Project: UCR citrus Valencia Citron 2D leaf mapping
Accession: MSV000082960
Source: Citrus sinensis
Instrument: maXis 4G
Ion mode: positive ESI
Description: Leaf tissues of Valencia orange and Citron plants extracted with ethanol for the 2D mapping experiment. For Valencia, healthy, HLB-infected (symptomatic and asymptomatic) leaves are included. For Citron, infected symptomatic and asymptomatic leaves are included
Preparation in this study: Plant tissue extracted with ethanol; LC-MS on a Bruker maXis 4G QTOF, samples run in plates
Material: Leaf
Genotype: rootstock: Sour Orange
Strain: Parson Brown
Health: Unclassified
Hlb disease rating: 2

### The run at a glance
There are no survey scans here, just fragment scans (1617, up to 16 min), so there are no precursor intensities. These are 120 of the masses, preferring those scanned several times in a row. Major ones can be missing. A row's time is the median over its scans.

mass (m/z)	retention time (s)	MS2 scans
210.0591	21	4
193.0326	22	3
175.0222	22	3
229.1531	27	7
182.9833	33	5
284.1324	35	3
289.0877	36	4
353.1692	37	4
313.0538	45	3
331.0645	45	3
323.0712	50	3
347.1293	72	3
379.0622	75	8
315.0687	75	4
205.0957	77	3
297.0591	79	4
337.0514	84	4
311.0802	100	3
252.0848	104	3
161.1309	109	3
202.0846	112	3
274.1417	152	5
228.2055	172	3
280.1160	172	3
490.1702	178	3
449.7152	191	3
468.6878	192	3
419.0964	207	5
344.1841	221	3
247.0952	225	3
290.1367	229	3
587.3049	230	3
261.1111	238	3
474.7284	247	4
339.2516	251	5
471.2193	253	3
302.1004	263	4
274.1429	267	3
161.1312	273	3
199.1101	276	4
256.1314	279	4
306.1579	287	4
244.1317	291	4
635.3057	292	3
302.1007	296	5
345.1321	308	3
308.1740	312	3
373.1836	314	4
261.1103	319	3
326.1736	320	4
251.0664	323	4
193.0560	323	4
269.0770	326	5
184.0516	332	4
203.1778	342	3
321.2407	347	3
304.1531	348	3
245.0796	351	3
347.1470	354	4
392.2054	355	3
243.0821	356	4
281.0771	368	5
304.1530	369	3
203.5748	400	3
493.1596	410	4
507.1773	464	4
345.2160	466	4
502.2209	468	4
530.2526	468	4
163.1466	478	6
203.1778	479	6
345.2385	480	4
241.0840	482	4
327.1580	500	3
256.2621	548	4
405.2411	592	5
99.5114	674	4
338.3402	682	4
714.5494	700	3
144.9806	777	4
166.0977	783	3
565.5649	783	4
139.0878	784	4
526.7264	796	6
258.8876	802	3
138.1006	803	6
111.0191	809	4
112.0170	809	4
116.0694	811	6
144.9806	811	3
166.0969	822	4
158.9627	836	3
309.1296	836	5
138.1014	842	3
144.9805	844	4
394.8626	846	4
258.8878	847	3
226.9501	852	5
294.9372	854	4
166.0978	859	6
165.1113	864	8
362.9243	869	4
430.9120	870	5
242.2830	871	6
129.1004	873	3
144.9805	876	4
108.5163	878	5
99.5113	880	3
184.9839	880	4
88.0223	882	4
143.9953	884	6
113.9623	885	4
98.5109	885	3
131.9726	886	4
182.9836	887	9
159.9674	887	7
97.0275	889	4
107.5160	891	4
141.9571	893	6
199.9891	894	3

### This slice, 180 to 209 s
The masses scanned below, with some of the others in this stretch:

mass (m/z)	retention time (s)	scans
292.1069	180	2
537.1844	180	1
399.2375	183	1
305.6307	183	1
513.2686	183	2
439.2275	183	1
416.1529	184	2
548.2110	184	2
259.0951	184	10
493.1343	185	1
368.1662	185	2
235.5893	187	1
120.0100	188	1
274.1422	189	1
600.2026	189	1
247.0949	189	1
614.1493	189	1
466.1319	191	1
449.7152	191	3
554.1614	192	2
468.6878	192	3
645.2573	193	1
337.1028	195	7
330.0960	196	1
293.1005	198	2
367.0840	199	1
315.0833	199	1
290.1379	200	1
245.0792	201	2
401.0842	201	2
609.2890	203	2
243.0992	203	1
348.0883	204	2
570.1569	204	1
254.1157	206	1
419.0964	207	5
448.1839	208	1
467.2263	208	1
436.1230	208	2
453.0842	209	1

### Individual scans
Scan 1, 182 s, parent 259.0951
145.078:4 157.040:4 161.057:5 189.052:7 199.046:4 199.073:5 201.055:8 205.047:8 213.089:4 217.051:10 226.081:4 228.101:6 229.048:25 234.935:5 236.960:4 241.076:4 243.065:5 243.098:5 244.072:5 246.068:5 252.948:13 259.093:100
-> Precursor loses CH2O2 to 213.089, C2H4O2 to 199.073.

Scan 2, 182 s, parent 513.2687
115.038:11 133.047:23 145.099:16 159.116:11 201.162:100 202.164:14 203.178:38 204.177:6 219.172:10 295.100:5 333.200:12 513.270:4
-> Best ion formula, uncertain: C26H41O10+.
Peaks:
  m/z 513.270 C26H41O10+ precursor
  m/z 295.100 C11H19O9+
  m/z 219.172 C15H23O+
  m/z 203.178 C15H23+
  m/z 201.162 C15H21+
  m/z 159.116 C12H15+
  m/z 115.038 C5H7O3+

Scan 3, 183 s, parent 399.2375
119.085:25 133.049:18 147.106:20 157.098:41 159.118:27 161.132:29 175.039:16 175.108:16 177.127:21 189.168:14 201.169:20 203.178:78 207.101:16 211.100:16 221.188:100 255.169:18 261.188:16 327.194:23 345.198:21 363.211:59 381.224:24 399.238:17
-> Best ion formula, uncertain: C21H35O7+. Much of the strong signal is not assigned to this ion.

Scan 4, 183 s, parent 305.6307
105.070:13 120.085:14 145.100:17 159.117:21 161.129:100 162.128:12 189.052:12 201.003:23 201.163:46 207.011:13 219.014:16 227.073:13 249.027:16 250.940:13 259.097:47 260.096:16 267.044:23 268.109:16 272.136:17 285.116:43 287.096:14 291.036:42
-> By mass alone: 105.070 C8H9+.

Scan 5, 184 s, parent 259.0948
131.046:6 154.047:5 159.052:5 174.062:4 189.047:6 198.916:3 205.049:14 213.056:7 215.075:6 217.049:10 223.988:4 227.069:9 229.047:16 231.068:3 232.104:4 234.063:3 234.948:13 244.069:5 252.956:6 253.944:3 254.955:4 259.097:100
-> Ion formula C15H15O4+; adduct and structure open. A better scan would help confirm this.

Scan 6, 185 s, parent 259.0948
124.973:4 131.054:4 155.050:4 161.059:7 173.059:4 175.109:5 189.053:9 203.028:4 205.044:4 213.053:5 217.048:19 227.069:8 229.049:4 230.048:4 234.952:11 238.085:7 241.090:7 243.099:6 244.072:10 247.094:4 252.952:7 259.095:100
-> Best ion formula, uncertain: C15H15O4+. A better scan would help confirm this.

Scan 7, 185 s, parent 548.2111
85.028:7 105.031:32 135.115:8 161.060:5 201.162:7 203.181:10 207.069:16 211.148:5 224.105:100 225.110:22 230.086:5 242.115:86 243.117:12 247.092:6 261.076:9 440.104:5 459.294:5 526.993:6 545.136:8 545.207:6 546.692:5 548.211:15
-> Best ion formula, uncertain: C27H34NO11+. A better scan would help confirm this.
Peaks:
  m/z 548.211 C27H34NO11+ precursor
  m/z 261.076 C14H13O5+
  m/z 230.086 C6H16NO8+
  m/z 211.148 C16H19+
  m/z 203.181 C15H23+
  m/z 201.162 C15H21+
  m/z 161.060 C10H9O2+
  m/z 85.028 C4H5O2+

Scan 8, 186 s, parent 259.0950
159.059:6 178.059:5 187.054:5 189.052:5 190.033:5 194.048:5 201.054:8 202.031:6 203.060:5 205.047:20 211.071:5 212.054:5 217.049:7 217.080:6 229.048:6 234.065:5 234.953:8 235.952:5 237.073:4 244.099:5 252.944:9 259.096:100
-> Ion formula C15H15O4+; adduct and structure open. A better scan would help confirm this.

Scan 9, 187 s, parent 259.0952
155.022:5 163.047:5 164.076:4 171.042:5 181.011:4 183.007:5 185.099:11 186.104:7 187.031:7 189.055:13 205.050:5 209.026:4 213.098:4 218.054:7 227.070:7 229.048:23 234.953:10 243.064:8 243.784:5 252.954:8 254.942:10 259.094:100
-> Best ion formula, uncertain: C15H15O4+.

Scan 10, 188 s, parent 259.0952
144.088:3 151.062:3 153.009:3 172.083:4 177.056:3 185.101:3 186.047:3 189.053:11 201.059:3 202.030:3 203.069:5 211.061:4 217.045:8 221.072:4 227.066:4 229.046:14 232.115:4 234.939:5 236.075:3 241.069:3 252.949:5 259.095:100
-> Ion formula C15H15O4+; adduct and structure open. A better scan would help confirm this.

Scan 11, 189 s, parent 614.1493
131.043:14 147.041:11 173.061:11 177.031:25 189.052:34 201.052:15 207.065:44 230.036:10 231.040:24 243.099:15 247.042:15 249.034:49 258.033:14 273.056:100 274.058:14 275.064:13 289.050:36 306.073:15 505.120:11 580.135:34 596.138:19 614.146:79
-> Best formula C22H24FN7O13 as [M+H]+; not identified further.
Peaks:
  m/z 614.146 C22H25FN7O13+ precursor
  m/z 596.138 C22H23FN7O12+ (loss of H2O)
  m/z 173.061 C8H10FO3+

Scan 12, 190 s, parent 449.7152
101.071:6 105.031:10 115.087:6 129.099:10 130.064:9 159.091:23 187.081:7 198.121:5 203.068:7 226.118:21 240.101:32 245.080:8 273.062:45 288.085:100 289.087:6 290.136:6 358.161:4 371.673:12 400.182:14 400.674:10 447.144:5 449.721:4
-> By mass alone: 115.087 C5H11N2O+, 101.071 C4H9N2O+.

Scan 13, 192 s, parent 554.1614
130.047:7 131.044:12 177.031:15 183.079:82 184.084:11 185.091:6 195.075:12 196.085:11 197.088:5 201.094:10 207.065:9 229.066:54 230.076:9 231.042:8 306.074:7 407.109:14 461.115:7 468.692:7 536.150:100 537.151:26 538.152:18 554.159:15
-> The ion is best explained as C25H22F2N7O6+.
Peaks:
  m/z 554.159 C25H22F2N7O6+ precursor
  m/z 536.150 C25H20F2N7O5+ (loss of H2O)
  m/z 461.115 C23H15F2N6O3+ (loss of C2H7NO3)
  m/z 195.075 C9H11N2O3+
  m/z 131.044 C4H7N2O3+

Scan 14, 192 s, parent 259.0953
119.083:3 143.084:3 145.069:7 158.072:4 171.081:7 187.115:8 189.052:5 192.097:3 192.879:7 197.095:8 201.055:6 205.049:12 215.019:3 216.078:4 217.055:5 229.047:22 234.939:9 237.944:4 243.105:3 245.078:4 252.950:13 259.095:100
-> Ion formula C15H15O4+; adduct and structure open. A better scan would help confirm this.

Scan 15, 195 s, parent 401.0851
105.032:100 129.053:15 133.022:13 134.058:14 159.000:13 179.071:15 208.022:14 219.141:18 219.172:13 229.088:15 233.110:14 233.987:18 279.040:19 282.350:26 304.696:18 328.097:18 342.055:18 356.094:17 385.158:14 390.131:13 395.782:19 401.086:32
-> Best ion formula, uncertain: C20H17O9+. Another ion of the same compound would help confirm this. Much of the strong signal is not assigned to this ion.

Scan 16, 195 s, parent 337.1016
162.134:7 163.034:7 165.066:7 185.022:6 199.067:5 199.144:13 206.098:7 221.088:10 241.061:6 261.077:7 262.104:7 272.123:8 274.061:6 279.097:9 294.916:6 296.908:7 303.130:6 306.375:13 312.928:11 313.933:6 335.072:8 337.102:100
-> Best ion formula, uncertain: C18H18NaO5+. Another ion of the same compound would help confirm this.

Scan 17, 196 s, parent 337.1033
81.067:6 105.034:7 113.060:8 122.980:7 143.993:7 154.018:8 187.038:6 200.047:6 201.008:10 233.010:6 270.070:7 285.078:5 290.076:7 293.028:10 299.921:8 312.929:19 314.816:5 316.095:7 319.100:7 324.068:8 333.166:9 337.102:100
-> Best ion formula, uncertain: C18H18NaO5+. Another ion of the same compound would help confirm this.

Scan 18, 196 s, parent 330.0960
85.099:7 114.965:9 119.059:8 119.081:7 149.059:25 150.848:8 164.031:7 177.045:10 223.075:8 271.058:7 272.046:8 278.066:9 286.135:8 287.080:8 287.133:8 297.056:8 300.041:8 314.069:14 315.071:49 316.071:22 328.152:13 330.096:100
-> Ion formula C17H16NO6+; adduct and structure open. A better scan would help confirm this.

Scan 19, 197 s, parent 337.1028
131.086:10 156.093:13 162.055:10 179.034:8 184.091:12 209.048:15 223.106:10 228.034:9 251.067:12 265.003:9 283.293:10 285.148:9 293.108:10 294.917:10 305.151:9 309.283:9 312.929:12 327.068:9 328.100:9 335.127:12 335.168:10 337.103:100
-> Ion formula C18H18NaO5+; adduct and structure open. Another ion of the same compound would help confirm this.

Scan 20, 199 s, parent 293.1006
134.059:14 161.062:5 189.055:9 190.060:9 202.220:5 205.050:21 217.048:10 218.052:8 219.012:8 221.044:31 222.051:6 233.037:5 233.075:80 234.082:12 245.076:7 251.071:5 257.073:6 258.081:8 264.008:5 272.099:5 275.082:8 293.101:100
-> Best ion formula, uncertain: C15H17O6+.

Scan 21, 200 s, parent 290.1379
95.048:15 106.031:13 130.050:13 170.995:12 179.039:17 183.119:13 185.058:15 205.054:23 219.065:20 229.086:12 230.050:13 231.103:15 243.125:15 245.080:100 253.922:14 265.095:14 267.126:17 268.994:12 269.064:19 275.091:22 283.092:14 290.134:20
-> Best ion formula, uncertain: C16H20NO4+.

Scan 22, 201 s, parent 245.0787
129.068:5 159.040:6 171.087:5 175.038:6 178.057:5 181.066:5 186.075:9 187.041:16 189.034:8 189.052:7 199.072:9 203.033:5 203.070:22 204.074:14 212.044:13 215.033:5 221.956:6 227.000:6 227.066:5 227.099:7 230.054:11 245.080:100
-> Ion formula C14H13O4+; adduct and structure open. A better scan would help confirm this.

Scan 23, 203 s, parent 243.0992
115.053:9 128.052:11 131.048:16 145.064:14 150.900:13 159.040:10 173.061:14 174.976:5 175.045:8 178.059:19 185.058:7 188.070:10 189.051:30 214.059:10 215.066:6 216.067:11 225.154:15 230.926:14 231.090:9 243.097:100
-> Best ion formula, uncertain: C13H16NaO3+.
Peaks:
  m/z 243.097 C13H16NaO3+ precursor
  m/z 215.066 C11H12NaO3+ (loss of C2H4)
  m/z 189.051 C9H10NaO3+ (loss of C4H6)
  m/z 173.061 C11H9O2+
  m/z 159.040 C8H8NaO2+ (loss of C5H8O)
  m/z 145.064 C10H9O+ (loss of C3H7NaO2)
Ranked candidates for C13H16O3 [M+Na]+:
  0.13 Precocene II, COc1cc2c(cc1OC)OC(C)(C)C=C2
  0.87 other

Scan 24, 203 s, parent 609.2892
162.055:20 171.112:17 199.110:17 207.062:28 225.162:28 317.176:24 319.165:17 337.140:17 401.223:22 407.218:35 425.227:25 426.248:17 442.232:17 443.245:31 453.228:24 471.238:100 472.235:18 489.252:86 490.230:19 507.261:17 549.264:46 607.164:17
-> Best ion formula, uncertain: C31H45O12+. A better scan would help confirm this.

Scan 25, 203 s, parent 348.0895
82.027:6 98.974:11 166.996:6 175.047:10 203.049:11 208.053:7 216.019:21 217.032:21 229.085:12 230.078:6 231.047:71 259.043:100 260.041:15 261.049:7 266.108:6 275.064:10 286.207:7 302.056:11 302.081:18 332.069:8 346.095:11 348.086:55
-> Unassigned.

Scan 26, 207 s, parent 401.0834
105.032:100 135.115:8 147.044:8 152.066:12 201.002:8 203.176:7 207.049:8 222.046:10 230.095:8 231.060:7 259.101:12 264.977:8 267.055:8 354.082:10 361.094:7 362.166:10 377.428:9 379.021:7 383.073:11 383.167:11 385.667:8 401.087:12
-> Best ion formula, uncertain: C20H17O9+. Another ion of the same compound would help confirm this. Much of the strong signal is not assigned to this ion.

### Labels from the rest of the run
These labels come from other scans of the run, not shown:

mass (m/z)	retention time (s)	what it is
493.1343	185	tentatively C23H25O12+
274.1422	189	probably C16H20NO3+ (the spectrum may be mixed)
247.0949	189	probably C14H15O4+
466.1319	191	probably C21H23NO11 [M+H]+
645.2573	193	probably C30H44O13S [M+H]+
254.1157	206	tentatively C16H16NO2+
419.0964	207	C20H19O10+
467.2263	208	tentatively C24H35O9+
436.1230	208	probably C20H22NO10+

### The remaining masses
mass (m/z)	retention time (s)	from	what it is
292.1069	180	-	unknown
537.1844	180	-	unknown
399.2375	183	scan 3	tentatively C21H35O7+ (the spectrum may be mixed)
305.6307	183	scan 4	unknown
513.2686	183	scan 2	tentatively C26H41O10+
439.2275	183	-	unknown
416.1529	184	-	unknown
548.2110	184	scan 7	tentatively C27H34NO11+
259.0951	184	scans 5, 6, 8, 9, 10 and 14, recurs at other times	probably C15H15O4+ (perhaps background, or a peak's tail)
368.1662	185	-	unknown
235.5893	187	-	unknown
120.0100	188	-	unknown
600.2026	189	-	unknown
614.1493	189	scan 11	probably C22H24FN7O13 [M+H]+
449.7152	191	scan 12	unknown
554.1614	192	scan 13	C25H22F2N7O6+
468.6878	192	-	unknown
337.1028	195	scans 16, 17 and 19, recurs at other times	tentatively C18H18NaO5+ (perhaps background, or a peak's tail)
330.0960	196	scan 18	probably C17H16NO6+
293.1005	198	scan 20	tentatively C15H17O6+
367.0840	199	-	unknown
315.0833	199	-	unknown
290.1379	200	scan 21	tentatively C16H20NO4+
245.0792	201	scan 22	probably C14H13O4+
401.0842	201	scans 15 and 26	tentatively C20H17O9+ (the spectrum may be mixed)
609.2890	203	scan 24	tentatively C31H45O12+
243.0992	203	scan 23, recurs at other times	tentatively C13H16NaO3+ (perhaps background, or a peak's tail)
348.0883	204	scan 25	unknown
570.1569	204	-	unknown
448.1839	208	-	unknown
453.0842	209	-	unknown